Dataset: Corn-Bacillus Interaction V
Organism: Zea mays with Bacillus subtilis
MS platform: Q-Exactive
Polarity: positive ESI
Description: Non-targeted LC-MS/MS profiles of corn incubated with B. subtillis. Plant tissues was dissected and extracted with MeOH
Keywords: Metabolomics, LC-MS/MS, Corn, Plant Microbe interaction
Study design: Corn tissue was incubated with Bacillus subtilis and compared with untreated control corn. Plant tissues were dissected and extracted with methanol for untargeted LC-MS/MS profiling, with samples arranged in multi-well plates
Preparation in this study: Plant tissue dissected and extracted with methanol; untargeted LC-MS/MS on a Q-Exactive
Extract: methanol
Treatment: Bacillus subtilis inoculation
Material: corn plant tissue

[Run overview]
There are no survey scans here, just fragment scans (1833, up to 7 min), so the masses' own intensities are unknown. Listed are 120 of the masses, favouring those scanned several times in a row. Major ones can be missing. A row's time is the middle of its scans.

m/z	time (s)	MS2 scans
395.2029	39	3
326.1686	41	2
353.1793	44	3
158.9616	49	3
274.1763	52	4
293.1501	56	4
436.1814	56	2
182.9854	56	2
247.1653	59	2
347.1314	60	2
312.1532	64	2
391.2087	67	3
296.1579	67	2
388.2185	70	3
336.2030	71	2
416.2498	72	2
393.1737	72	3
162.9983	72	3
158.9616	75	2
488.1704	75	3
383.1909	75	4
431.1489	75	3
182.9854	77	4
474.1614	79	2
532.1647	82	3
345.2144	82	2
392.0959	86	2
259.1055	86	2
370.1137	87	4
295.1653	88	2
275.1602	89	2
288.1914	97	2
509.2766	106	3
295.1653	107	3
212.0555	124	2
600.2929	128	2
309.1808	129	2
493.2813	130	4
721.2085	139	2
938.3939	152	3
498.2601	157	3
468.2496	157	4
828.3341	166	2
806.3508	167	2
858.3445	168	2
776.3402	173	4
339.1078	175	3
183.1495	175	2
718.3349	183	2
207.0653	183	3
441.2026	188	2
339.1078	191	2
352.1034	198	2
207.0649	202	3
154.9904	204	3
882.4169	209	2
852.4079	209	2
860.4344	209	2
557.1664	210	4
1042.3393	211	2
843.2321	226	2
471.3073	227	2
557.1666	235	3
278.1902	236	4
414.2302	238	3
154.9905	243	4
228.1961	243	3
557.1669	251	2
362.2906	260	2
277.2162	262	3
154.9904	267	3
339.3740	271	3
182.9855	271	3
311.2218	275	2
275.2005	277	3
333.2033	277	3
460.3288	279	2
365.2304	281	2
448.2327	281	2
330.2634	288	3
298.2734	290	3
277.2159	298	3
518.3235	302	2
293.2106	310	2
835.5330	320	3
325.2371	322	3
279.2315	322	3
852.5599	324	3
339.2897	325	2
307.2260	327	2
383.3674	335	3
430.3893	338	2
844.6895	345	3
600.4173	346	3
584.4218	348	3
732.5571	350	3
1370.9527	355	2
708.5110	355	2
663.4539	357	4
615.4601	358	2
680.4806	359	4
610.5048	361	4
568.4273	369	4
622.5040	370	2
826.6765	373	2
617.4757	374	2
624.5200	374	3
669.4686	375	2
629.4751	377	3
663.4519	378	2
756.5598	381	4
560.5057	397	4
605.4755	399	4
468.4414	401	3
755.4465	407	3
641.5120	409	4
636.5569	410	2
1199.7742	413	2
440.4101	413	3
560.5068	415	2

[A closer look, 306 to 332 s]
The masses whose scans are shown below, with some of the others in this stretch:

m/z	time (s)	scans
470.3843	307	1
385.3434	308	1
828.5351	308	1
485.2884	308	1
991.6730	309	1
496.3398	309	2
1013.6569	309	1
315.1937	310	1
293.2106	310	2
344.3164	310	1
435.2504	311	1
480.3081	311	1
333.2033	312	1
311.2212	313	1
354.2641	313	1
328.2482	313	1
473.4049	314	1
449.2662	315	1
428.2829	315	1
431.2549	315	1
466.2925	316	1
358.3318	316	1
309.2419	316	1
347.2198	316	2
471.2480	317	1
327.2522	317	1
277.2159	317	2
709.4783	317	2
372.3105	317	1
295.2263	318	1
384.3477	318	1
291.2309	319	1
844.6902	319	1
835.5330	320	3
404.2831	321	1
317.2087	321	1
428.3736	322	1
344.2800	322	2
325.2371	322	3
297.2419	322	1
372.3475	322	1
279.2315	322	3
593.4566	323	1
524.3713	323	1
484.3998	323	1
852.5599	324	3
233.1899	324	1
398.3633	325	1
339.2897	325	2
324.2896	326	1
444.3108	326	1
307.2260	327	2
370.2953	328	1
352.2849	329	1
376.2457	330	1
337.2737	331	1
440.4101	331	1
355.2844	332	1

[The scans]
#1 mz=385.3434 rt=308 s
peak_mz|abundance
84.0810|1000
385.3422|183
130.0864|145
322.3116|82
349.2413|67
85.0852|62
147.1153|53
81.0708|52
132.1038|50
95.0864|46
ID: Ion C22H45N2O3+, likely [M+H]+ of C22H44N2O3; structure open. Estimated probability 0.97. Likely class: Carboxylic acids and derivatives.
Chance of each structure for C22H44N2O3 [M+H]+:
  2-amino-6-(hexadecanoylamino)hexanoic acid, CCCCCCCCCCCCCCCC(=O)NCCCCC(N)C(=O)O: 18%
  Lys-C16:0, CCCCCCCCCCCCCCCC(=O)NC(CCCCN)C(=O)O: 12%
  none of these: 70%
Peaks:
  81.0708 = C6H9+
  84.0810 = C5H10N+
  95.0864 = C7H11+
  130.0864 = C6H12NO2+
  322.3116 = C21H40NO+ (CH5NO2 lost)
  385.3422 = C22H45N2O3+ (precursor)

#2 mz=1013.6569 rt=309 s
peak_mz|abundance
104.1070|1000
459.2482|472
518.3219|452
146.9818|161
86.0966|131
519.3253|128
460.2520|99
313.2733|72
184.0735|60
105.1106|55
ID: Ion formula C48H100N2NaO14P2+; adduct and structure open. Estimated probability 0.99.
Peaks:
  86.0966 = C5H12N+
  104.1070 = C5H14NO+
  146.9818 = C2H5NaO4P+

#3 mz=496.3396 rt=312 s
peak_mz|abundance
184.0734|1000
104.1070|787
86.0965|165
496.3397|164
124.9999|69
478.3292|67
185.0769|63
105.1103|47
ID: lysophosphatidylcholine; LPC 16:0; C24H50NO7P; [M+H]+.
Peaks:
  86.0965 = C5H12N+
  104.1070 = C5H14NO+
  124.9999 = C2H6O4P+
  184.0734 = C5H15NO4P+
  478.3292 = C24H49NO6P+ (H2O lost)
  496.3397 = C24H51NO7P+ (precursor)

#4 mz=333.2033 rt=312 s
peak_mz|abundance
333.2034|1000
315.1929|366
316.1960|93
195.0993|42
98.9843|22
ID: Ion C18H30NaO4+, likely [M+Na]+ of C18H30O4; structure open. Estimated probability 0.96.
Peaks:
  195.0993 = C9H16NaO3+
  315.1929 = C18H28NaO3+ (H2O lost)
  333.2034 = C18H30NaO4+ (precursor)

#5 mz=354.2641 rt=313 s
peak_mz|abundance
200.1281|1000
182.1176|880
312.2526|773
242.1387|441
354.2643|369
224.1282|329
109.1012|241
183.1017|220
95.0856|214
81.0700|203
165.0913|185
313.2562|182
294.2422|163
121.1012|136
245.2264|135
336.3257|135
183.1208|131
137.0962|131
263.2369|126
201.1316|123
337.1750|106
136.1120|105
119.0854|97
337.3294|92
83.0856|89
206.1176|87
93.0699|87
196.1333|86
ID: Ion formula C20H36NO4+; adduct and structure open. Estimated probability 1.00.
Peaks:
  81.0700 = C6H9+
  83.0856 = C6H11+
  93.0699 = C7H9+
  95.0856 = C7H11+
  109.1012 = C8H13+
  119.0854 = C9H11+
  121.1012 = C9H13+
  136.1120 = C9H14N+
  137.0962 = C9H13O+
  165.0913 = C10H13O2+
  182.1176 = C10H16NO2+
  183.1017 = C10H15O3+
  196.1333 = C11H18NO2+
  200.1281 = C10H18NO3+
  224.1282 = C12H18NO3+
  242.1387 = C12H20NO4+
  245.2264 = C18H29+
  263.2369 = C18H31O+ (C2H5NO3 lost)
  294.2422 = C18H32NO2+ (C2H4O2 lost)
  312.2526 = C18H34NO3+ (C2H2O lost)
  354.2643 = C20H36NO4+ (precursor)

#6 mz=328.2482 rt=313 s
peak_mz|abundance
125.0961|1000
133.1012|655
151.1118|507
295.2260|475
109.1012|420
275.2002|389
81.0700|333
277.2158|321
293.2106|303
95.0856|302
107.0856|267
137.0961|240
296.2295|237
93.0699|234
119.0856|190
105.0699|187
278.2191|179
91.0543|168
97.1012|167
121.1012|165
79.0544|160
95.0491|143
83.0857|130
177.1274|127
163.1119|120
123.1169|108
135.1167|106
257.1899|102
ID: Appears at about the same time as scan 4, and together they fit one molecule, C18H30O4, as [M+Na]+ there and [M+NH4]+ here. So this ion is probably C18H34NO4+.
Peaks:
  79.0544 = C6H7+
  81.0700 = C6H9+
  83.0857 = C6H11+
  91.0543 = C7H7+
  93.0699 = C7H9+
  95.0491 = C6H7O+
  95.0856 = C7H11+
  97.1012 = C7H13+
  105.0699 = C8H9+
  107.0856 = C8H11+
  109.1012 = C8H13+
  119.0856 = C9H11+
  121.1012 = C9H13+
  123.1169 = C9H15+
  125.0961 = C8H13O+
  133.1012 = C10H13+
  135.1167 = C10H15+
  137.0961 = C9H13O+
  151.1118 = C10H15O+
  163.1119 = C11H15O+
  177.1274 = C12H17O+
  257.1899 = C18H25O+
  275.2002 = C18H27O2+ (2 H2O + NH3 lost)
  293.2106 = C18H29O3+ (H2O + NH3 lost)

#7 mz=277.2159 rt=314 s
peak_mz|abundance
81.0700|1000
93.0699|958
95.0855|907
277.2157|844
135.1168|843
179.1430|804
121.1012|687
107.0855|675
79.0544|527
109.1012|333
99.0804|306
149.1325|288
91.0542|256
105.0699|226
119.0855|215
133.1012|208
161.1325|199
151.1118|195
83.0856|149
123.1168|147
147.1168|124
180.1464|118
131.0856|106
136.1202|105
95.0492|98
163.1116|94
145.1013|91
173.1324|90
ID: Ion formula C18H29O2+; adduct and structure open. Estimated probability 1.00.
Peaks:
  79.0544 = C6H7+
  81.0700 = C6H9+
  83.0856 = C6H11+
  91.0542 = C7H7+
  93.0699 = C7H9+
  95.0492 = C6H7O+
  95.0855 = C7H11+
  99.0804 = C6H11O+
  105.0699 = C8H9+
  107.0855 = C8H11+
  109.1012 = C8H13+
  119.0855 = C9H11+
  121.1012 = C9H13+
  123.1168 = C9H15+
  131.0856 = C10H11+
  133.1012 = C10H13+
  135.1168 = C10H15+
  145.1013 = C11H13+
  147.1168 = C11H15+
  149.1325 = C11H17+
  151.1118 = C10H15O+
  161.1325 = C12H17+
  163.1116 = C11H15O+
  173.1324 = C13H17+
  179.1430 = C12H19O+ (C6H10O lost)
  277.2157 = C18H29O2+ (precursor)

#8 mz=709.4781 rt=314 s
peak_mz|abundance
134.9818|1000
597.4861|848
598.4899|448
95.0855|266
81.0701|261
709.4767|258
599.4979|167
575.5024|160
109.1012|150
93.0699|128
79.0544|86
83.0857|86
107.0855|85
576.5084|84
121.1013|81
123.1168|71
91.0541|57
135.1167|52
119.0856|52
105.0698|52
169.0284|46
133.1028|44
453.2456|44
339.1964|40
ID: Ion C38H71NaO8P+, likely [M+Na]+ of C38H71O8P; structure open. Estimated probability 0.94. Likely class: Glycerophospholipids.
Peaks:
  79.0544 = C6H7+
  81.0701 = C6H9+
  83.0857 = C6H11+
  91.0541 = C7H7+
  93.0699 = C7H9+
  95.0855 = C7H11+
  105.0698 = C8H9+
  107.0855 = C8H11+
  109.1012 = C8H13+
  119.0856 = C9H11+
  121.1013 = C9H13+
  123.1168 = C9H15+
  134.9818 = CH5NaO4P+
  135.1167 = C10H15+
  339.1964 = C22H27O3+
  598.4899 = C37H67NaO4+•
  599.4979 = C37H68NaO4+
  709.4767 = C38H71NaO8P+ (precursor)

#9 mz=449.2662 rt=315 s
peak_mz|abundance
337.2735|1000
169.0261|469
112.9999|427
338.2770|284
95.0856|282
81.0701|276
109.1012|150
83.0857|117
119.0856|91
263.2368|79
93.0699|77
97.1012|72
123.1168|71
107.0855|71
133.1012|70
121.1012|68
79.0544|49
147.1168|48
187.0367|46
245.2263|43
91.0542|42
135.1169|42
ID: Ion C22H42O7P+, likely [M+H]+ of C22H41O7P; structure open. Estimated probability 0.98.
Chance of each structure for C22H41O7P [M+H]+:
  CCCCCC=CCC=CCCCCCCCC(=O)OCC(O)COP(=O)(O)OC: 44%
  CCCCCC=CCC=CCCCCCCCC(=O)OC(CO)COP(=O)(O)OC (in silico): 5%
  none of these: 51%
Peaks:
  79.0544 = C6H7+
  81.0701 = C6H9+
  83.0857 = C6H11+
  91.0542 = C7H7+
  93.0699 = C7H9+
  95.0856 = C7H11+
  97.1012 = C7H13+
  107.0855 = C8H11+
  109.1012 = C8H13+
  112.9999 = CH6O4P+
  119.0856 = C9H11+
  121.1012 = C9H13+
  123.1168 = C9H15+
  133.1012 = C10H13+
  135.1169 = C10H15+
  147.1168 = C11H15+
  169.0261 = C4H10O5P+
  187.0367 = C4H12O6P+
  245.2263 = C18H29+
  263.2368 = C18H31O+
  337.2735 = C21H37O3+

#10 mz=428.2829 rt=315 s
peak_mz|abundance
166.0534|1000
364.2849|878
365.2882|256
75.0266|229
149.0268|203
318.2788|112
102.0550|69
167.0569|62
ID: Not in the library, but it fragments like FA 18:2 amide of methionine offset by +15.9949 = +O. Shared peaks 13, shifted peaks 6. So [M+H]+ of C23H41NO4S. The formula is firmer than the structure.
Peaks:
  102.0550 = C4H8NO2+
  149.0268 = C5H9O3S+
  166.0534 = C5H12NO3S+
  318.2788 = C21H36NO+
  364.2849 = C22H38NO3+ (CH4OS lost)

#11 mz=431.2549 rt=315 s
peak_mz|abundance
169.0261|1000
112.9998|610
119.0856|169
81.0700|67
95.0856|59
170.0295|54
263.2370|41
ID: Elutes with scan 9, and the two masses fit one molecule, C22H41O7P, as [M+H]+ there and [M+H-H2O]+ here. So this ion is probably C22H40O6P+.
Peaks:
  81.0700 = C6H9+
  95.0856 = C7H11+
  112.9998 = CH6O4P+
  119.0856 = C9H11+
  169.0261 = C4H10O5P+
  263.2370 = C18H31O+

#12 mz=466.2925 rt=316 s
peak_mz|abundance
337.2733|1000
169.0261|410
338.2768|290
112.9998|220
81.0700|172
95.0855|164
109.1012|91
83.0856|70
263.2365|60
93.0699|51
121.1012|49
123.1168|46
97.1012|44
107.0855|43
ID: Comes out with scan 9, and together they fit one molecule, C22H41O7P, as [M+H]+ there and [M+NH4]+ here. Tentatively CCCCCC=CCC=CCCCCCCCC(=O)OCC(O)COP(=O)(O)OC or a related isomer (C22H41O7P, [M+NH4]+). Estimated probability 0.52. Likely class: Glycerophospholipids.
Peaks:
  81.0700 = C6H9+
  83.0856 = C6H11+
  93.0699 = C7H9+
  95.0855 = C7H11+
  97.1012 = C7H13+
  107.0855 = C8H11+
  109.1012 = C8H13+
  112.9998 = CH6O4P+
  121.1012 = C9H13+
  123.1168 = C9H15+
  169.0261 = C4H10O5P+
  263.2365 = C18H31O+
  337.2733 = C21H37O3+

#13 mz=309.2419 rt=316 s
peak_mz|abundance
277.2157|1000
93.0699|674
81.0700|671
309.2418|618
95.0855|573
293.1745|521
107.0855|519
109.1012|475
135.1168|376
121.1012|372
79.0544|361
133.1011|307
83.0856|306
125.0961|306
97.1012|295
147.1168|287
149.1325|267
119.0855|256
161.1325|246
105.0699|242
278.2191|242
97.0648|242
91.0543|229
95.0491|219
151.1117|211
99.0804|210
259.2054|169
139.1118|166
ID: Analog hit: FA 18:1;O methyl ester | [M+H-H2O]+ | delta +13.9793 | +O -H2. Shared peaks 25, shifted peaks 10. That gives C19H33O3+. The scaffold is a hypothesis.
Peaks:
  79.0544 = C6H7+
  81.0700 = C6H9+
  83.0856 = C6H11+
  91.0543 = C7H7+
  93.0699 = C7H9+
  95.0491 = C6H7O+
  95.0855 = C7H11+
  97.0648 = C6H9O+
  97.1012 = C7H13+
  99.0804 = C6H11O+
  105.0699 = C8H9+
  107.0855 = C8H11+
  109.1012 = C8H13+
  119.0855 = C9H11+
  121.1012 = C9H13+
  125.0961 = C8H13O+
  133.1011 = C10H13+
  135.1168 = C10H15+
  139.1118 = C9H15O+
  147.1168 = C11H15+
  149.1325 = C11H17+
  151.1117 = C10H15O+
  161.1325 = C12H17+
  259.2054 = C18H27O+
  277.2157 = C18H29O2+ (CH4O lost)
  309.2418 = C19H33O3+ (precursor)

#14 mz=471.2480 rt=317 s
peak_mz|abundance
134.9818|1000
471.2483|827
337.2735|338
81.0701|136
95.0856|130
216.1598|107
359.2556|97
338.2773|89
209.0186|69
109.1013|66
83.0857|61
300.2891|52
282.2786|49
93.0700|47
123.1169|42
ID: Elutes with scan 12, and the two masses fit one molecule, C22H41O7P, as [M+NH4]+ there and [M+Na]+ here. So this ion is probably C22H41NaO7P+.
Chance of each structure for C22H41O7P [M+Na]+:
  CCCCCC=CCC=CCCCCCCCC(=O)OCC(O)COP(=O)(O)OC: 43%
  CCCCCC=CCC=CCCCCCCCC(=O)OC(CO)COP(=O)(O)OC (in silico): 6%
  none of these: 51%
Peaks:
  81.0701 = C6H9+
  83.0857 = C6H11+
  93.0700 = C7H9+
  95.0856 = C7H11+
  109.1013 = C8H13+
  123.1169 = C9H15+
  134.9818 = CH5NaO4P+
  209.0186 = C4H11NaO6P+
  359.2556 = C21H36NaO3+
  471.2483 = C22H41NaO7P+ (precursor)

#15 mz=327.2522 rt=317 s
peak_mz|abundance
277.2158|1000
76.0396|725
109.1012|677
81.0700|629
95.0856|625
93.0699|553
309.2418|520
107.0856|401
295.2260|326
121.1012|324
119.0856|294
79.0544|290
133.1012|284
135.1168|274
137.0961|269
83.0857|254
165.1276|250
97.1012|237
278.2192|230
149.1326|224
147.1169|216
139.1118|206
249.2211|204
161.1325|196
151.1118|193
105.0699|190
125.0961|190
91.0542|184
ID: Ion C19H35O4+, likely [M+H]+ of C19H34O4; structure open. Estimated probability 0.91.
Peaks:
  79.0544 = C6H7+
  81.0700 = C6H9+
  83.0857 = C6H11+
  91.0542 = C7H7+
  93.0699 = C7H9+
  95.0856 = C7H11+
  97.1012 = C7H13+
  105.0699 = C8H9+
  107.0856 = C8H11+
  109.1012 = C8H13+
  119.0856 = C9H11+
  121.1012 = C9H13+
  125.0961 = C8H13O+
  133.1012 = C10H13+
  135.1168 = C10H15+
  137.0961 = C9H13O+
  139.1118 = C9H15O+
  147.1169 = C11H15+
  149.1326 = C11H17+
  151.1118 = C10H15O+
  161.1325 = C12H17+
  165.1276 = C11H17O+
  249.2211 = C17H29O+ (C2H6O3 lost)
  277.2158 = C18H29O2+
  295.2260 = C18H31O3+ (CH4O lost)
  309.2418 = C19H33O3+ (H2O lost)

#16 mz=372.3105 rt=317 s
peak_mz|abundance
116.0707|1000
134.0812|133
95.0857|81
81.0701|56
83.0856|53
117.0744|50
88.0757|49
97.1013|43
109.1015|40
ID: Level 3: related to the [M+H]+ ion of GABA-C16:0, CCCCCCCCCCCCCCCC(=O)NCCCC(=O)O, with +CH2O (+30.0106 Da). 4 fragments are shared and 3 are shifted. Formula C21H41NO4, [M+H]+. Treat the relationship as a lead only.
Peaks:
  81.0701 = C6H9+
  83.0856 = C6H11+
  95.0857 = C7H11+
  97.1013 = C7H13+
  109.1015 = C8H13+
  116.0707 = C5H10NO2+
  134.0812 = C5H12NO3+

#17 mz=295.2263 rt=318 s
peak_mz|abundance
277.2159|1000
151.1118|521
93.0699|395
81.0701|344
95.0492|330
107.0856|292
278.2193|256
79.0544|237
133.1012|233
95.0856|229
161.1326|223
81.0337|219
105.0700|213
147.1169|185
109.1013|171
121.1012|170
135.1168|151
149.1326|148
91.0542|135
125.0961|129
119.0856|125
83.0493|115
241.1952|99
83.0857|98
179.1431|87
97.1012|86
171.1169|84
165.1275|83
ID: Ion formula C18H31O3+; adduct and structure open. Estimated probability 1.00.
Peaks:
  79.0544 = C6H7+
  81.0337 = C5H5O+
  81.0701 = C6H9+
  83.0493 = C5H7O+
  83.0857 = C6H11+
  91.0542 = C7H7+
  93.0699 = C7H9+
  95.0492 = C6H7O+
  95.0856 = C7H11+
  97.1012 = C7H13+
  105.0700 = C8H9+
  107.0856 = C8H11+
  109.1013 = C8H13+
  119.0856 = C9H11+
  121.1012 = C9H13+
  125.0961 = C8H13O+
  133.1012 = C10H13+
  135.1168 = C10H15+
  147.1169 = C11H15+
  149.1326 = C11H17+
  151.1118 = C10H15O+
  161.1326 = C12H17+
  165.1275 = C11H17O+
  179.1431 = C12H19O+
  241.1952 = C18H25+ (3 H2O lost)
  277.2159 = C18H29O2+ (H2O lost)

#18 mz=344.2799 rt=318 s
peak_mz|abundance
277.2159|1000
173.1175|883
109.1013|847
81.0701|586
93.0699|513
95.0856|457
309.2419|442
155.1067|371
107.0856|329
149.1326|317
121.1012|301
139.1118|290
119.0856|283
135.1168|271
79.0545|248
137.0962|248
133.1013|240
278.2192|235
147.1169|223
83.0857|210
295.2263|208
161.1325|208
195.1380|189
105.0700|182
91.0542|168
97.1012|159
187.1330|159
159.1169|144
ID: Ion C19H38NO4+, likely [M+NH4]+ of C19H34O4; structure open. Estimated probability 0.97.
Peaks:
  79.0545 = C6H7+
  81.0701 = C6H9+
  83.0857 = C6H11+
  91.0542 = C7H7+
  93.0699 = C7H9+
  95.0856 = C7H11+
  97.1012 = C7H13+
  105.0700 = C8H9+
  107.0856 = C8H11+
  109.1013 = C8H13+
  119.0856 = C9H11+
  121.1012 = C9H13+
  133.1013 = C10H13+
  135.1168 = C10H15+
  137.0962 = C9H13O+
  139.1118 = C9H15O+
  147.1169 = C11H15+
  149.1326 = C11H17+
  155.1067 = C9H15O2+
  159.1169 = C12H15+
  161.1325 = C12H17+
  173.1175 = C9H17O3+
  187.1330 = C10H19O3+
  277.2159 = C18H29O2+
  295.2263 = C18H31O3+
  309.2419 = C19H33O3+ (H2O + NH3 lost)

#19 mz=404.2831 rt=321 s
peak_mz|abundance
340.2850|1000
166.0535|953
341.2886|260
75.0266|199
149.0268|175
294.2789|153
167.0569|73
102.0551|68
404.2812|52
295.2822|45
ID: Ion C21H42NO4S+, likely [M+H]+ of C21H41NO4S; structure open. Estimated probability 0.99. Likely class: Carboxylic acids and derivatives.
Chance of each structure for C21H41NO4S [M+H]+:
  2-(hexadecanoylamino)-4-methylsulfinylbutanoic acid, CCCCCCCCCCCCCCCC(=O)NC(CCS(C)=O)C(=O)O (in silico): 14%
  none of these: 86%
Peaks:
  75.0266 = C3H7S+
  102.0551 = C4H8NO2+
  149.0268 = C5H9O3S+
  166.0535 = C5H12NO3S+
  294.2789 = C19H36NO+
  340.2850 = C20H38NO3+ (CH4OS lost)
  404.2812 = C21H42NO4S+ (precursor)

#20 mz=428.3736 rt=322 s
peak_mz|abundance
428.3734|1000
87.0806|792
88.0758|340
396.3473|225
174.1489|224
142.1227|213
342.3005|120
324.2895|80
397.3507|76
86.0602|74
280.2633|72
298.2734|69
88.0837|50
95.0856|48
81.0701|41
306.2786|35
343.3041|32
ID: Ion formula C25H50NO4+; adduct and structure open. Estimated probability 0.98.
Peaks:
  81.0701 = C6H9+
  86.0602 = C4H8NO+
  87.0806 = C5H11O+
  88.0758 = C4H10NO+
  95.0856 = C7H11+
  142.1227 = C8H16NO+
  174.1489 = C9H20NO2+
  280.2633 = C18H34NO+
  298.2734 = C18H36NO2+
  324.2895 = C20H38NO2+
  342.3005 = C20H40NO3+ (C5H10O lost)
  396.3473 = C24H46NO3+ (CH4O lost)
  428.3734 = C25H50NO4+ (precursor)

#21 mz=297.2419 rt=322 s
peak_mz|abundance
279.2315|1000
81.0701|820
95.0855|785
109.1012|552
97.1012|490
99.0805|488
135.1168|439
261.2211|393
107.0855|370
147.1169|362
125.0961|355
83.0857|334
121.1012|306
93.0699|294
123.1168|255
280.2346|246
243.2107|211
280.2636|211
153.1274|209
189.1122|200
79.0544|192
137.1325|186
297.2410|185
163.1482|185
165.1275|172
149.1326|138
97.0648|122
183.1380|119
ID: Ion formula C18H33O3+; adduct and structure open. Estimated probability 1.00.
Peaks:
  79.0544 = C6H7+
  81.0701 = C6H9+
  83.0857 = C6H11+
  93.0699 = C7H9+
  95.0855 = C7H11+
  97.0648 = C6H9O+
  97.1012 = C7H13+
  99.0805 = C6H11O+
  107.0855 = C8H11+
  109.1012 = C8H13+
  121.1012 = C9H13+
  123.1168 = C9H15+
  125.0961 = C8H13O+
  135.1168 = C10H15+
  137.1325 = C10H17+
  147.1169 = C11H15+
  149.1326 = C11H17+
  153.1274 = C10H17O+
  163.1482 = C12H19+
  165.1275 = C11H17O+
  183.1380 = C11H19O2+
  243.2107 = C18H27+ (3 H2O lost)
  261.2211 = C18H29O+ (2 H2O lost)
  279.2315 = C18H31O2+ (H2O lost)
  297.2410 = C18H33O3+ (precursor)

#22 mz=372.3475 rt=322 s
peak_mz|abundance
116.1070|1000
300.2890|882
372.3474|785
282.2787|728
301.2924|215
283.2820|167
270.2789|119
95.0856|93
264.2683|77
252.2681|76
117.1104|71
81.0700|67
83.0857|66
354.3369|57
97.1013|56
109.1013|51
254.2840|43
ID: Ion C22H46NO3+, likely [M+H]+ of C22H45NO3; structure open. Estimated probability 0.96.
Peaks:
  81.0700 = C6H9+
  83.0857 = C6H11+
  95.0856 = C7H11+
  97.1013 = C7H13+
  109.1013 = C8H13+
  116.1070 = C6H14NO+
  252.2681 = C17H34N+
  254.2840 = C17H36N+
  270.2789 = C17H36NO+
  282.2787 = C18H36NO+ (C4H10O2 lost)
  300.2890 = C18H38NO2+ (C4H8O lost)
  354.3369 = C22H44NO2+ (H2O lost)
  372.3474 = C22H46NO3+ (precursor)

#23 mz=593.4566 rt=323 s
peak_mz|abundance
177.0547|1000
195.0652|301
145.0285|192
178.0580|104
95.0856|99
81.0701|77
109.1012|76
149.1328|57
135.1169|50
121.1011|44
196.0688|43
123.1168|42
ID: Best ion formula, uncertain: C39H61O4+. Estimated probability 0.81.
Peaks:
  81.0701 = C6H9+
  95.0856 = C7H11+
  109.1012 = C8H13+
  121.1011 = C9H13+
  123.1168 = C9H15+
  135.1169 = C10H15+
  145.0285 = C9H5O2+
  149.1328 = C11H17+
  177.0547 = C10H9O3+
  195.0652 = C10H11O4+

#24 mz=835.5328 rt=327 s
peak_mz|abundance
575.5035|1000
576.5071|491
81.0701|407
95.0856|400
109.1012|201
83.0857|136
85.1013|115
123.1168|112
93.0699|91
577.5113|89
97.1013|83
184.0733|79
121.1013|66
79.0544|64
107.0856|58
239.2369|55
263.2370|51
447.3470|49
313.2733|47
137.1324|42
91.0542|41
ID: Ion C43H80O13P+, likely [M+H]+ of C43H79O13P; structure open. Estimated probability 0.97.
Peaks:
  79.0544 = C6H7+
  81.0701 = C6H9+
  83.0857 = C6H11+
  85.1013 = C6H13+
  91.0542 = C7H7+
  93.0699 = C7H9+
  95.0856 = C7H11+
  97.1013 = C7H13+
  107.0856 = C8H11+
  109.1012 = C8H13+
  121.1013 = C9H13+
  123.1168 = C9H15+
  137.1324 = C10H17+
  239.2369 = C16H31O+
  263.2370 = C18H31O+
  313.2733 = C19H37O3+
  447.3470 = C28H47O4+
  575.5035 = C37H67O4+

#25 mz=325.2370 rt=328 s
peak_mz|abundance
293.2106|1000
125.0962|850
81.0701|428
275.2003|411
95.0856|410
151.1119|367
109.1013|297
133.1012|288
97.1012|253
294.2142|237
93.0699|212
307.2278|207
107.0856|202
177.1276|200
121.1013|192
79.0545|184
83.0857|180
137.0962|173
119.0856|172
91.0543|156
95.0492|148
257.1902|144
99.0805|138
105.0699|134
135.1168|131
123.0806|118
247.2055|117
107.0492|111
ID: Ion C19H33O4+, likely [M+H]+ of C19H32O4; structure open. Estimated probability 0.96. Likely class: Fatty Acyls.
Peaks:
  79.0545 = C6H7+
  81.0701 = C6H9+
  83.0857 = C6H11+
  91.0543 = C7H7+
  93.0699 = C7H9+
  95.0492 = C6H7O+
  95.0856 = C7H11+
  97.1012 = C7H13+
  99.0805 = C6H11O+
  105.0699 = C8H9+
  107.0492 = C7H7O+
  107.0856 = C8H11+
  109.1013 = C8H13+
  119.0856 = C9H11+
  121.1013 = C9H13+
  123.0806 = C8H11O+
  125.0962 = C8H13O+
  133.1012 = C10H13+
  135.1168 = C10H15+
  137.0962 = C9H13O+
  151.1119 = C10H15O+
  177.1276 = C12H17O+
  247.2055 = C17H27O+ (C2H6O3 lost)
  257.1902 = C18H25O+
  275.2003 = C18H27O2+
  293.2106 = C18H29O3+ (CH4O lost)
  307.2278 = C19H31O3+ (H2O lost)

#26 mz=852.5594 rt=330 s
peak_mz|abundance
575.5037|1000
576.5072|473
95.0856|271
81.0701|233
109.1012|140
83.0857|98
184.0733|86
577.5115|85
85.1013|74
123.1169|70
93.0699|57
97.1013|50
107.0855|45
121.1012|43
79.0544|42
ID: Appears at about the same time as scan 24, and the two masses fit one molecule, C43H79O13P, as [M+H]+ there and [M+NH4]+ here. phosphatidylinositol; PI 34:2; C43H79O13P; [M+NH4]+.
Peaks:
  79.0544 = C6H7+
  81.0701 = C6H9+
  83.0857 = C6H11+
  85.1013 = C6H13+
  93.0699 = C7H9+
  95.0856 = C7H11+
  97.1013 = C7H13+
  107.0855 = C8H11+
  109.1012 = C8H13+
  121.1012 = C9H13+
  123.1169 = C9H15+
  575.5037 = C37H67O4+

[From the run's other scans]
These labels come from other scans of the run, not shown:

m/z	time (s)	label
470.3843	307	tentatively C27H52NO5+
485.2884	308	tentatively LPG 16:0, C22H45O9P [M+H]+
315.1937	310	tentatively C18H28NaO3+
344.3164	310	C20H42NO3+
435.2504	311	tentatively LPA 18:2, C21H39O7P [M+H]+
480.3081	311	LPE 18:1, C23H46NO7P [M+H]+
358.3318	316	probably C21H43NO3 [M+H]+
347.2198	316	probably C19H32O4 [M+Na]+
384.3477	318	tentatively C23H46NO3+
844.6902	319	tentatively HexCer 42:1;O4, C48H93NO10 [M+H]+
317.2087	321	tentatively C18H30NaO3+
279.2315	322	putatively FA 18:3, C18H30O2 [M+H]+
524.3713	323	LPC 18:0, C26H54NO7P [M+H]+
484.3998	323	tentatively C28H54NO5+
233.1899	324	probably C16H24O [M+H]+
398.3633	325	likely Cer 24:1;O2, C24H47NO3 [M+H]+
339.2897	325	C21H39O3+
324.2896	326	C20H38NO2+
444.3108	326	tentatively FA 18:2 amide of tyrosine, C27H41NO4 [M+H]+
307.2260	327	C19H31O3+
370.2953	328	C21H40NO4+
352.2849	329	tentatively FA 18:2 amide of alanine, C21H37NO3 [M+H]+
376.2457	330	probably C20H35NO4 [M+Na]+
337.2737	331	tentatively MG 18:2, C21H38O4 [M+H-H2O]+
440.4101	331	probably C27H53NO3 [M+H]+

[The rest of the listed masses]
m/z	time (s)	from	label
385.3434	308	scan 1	probably C22H44N2O3 [M+H]+
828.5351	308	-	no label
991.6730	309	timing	probably [2M+H]+ of the molecule that gives 496.3398 (LPC 16:0)
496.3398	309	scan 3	LPC 16:0, C24H50NO7P [M+H]+
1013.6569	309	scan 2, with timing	probably [2M+Na]+ of the molecule that gives 496.3398 (LPC 16:0)
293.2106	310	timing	probably [M+H-H2O]+ of the molecule that gives 328.2482 (C18H30O4)
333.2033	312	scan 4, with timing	probably [M+Na]+ of the molecule that gives 328.2482 (C18H30O4)
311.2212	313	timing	probably [M+H]+ of the molecule that gives 328.2482 (C18H30O4)
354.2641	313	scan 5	C20H36NO4+
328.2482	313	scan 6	probably C18H30O4 [M+NH4]+
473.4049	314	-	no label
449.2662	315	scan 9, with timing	probably [M+H]+ of the molecule that gives 466.2925 (tentatively CCCCCC=CCC=CCCCCCCCC(=O)OCC(O)COP(=O)(O)OC or an isomer)
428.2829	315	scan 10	probably C23H41NO4S [M+H]+
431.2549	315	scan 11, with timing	probably [M+H-H2O]+ of the molecule that gives 466.2925 (tentatively CCCCCC=CCC=CCCCCCCCC(=O)OCC(O)COP(=O)(O)OC or an isomer)
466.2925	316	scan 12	tentatively CCCCCC=CCC=CCCCCCCCC(=O)OCC(O)COP(=O)(O)OC or an isomer, C22H41O7P [M+NH4]+
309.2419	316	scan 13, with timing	probably [M+H-H2O]+ of the molecule that gives 327.2522 (C19H34O4)
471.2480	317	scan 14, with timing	probably [M+Na]+ of the molecule that gives 466.2925 (tentatively CCCCCC=CCC=CCCCCCCCC(=O)OCC(O)COP(=O)(O)OC or an isomer)
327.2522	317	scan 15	probably C19H34O4 [M+H]+
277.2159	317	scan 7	C18H29O2+
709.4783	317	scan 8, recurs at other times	probably C38H71O8P [M+Na]+ (perhaps background, or a peak's tail)
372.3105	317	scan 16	probably C21H41NO4 [M+H]+
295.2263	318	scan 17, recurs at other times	C18H31O3+ (perhaps background, or a peak's tail)
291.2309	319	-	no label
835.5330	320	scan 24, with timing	probably [M+H]+ of the molecule that gives 852.5599 (PI 34:2)
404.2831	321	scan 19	probably C21H41NO4S [M+H]+
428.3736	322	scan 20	C25H50NO4+
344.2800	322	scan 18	probably C19H34O4 [M+NH4]+
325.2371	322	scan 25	probably C19H32O4 [M+H]+
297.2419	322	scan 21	C18H33O3+
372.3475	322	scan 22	probably C22H45NO3 [M+H]+
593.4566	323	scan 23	tentatively C39H61O4+
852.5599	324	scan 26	PI 34:2, C43H79O13P [M+NH4]+
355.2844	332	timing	probably [M+H]+ of the molecule that gives 337.2737 (tentatively MG 18:2)

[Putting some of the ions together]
- At 309 s, 3 masses probably come from one molecule, LPC 16:0 (C24H50NO7P): 496.3398 [M+H]+, 991.6730 [2M+H]+ and 1013.6569 [2M+Na]+.
- At 313 s, 4 masses probably come from one molecule, C18H30O4: 328.2482 [M+NH4]+, 311.2212 [M+H]+, 333.2033 [M+Na]+ and 293.2106 [M+H-H2O]+.
- At 316 s, 4 masses probably come from one molecule, tentatively CCCCCC=CCC=CCCCCCCCC(=O)OCC(O)COP(=O)(O)OC or an isomer (C22H41O7P): 466.2925 [M+NH4]+, 449.2662 [M+H]+, 471.2480 [M+Na]+ and 431.2549 [M+H-H2O]+.
- At 317 s, 2 masses probably come from one molecule, C19H34O4: 327.2522 [M+H]+ and 309.2419 [M+H-H2O]+.
- At 324 s, 2 masses probably come from one molecule, PI 34:2 (C43H79O13P): 852.5599 [M+NH4]+ and 835.5330 [M+H]+.
- At 331 s, 2 masses probably come from one molecule, tentatively MG 18:2 (C21H38O4): 337.2737 [M+H-H2O]+ and 355.2844 [M+H]+.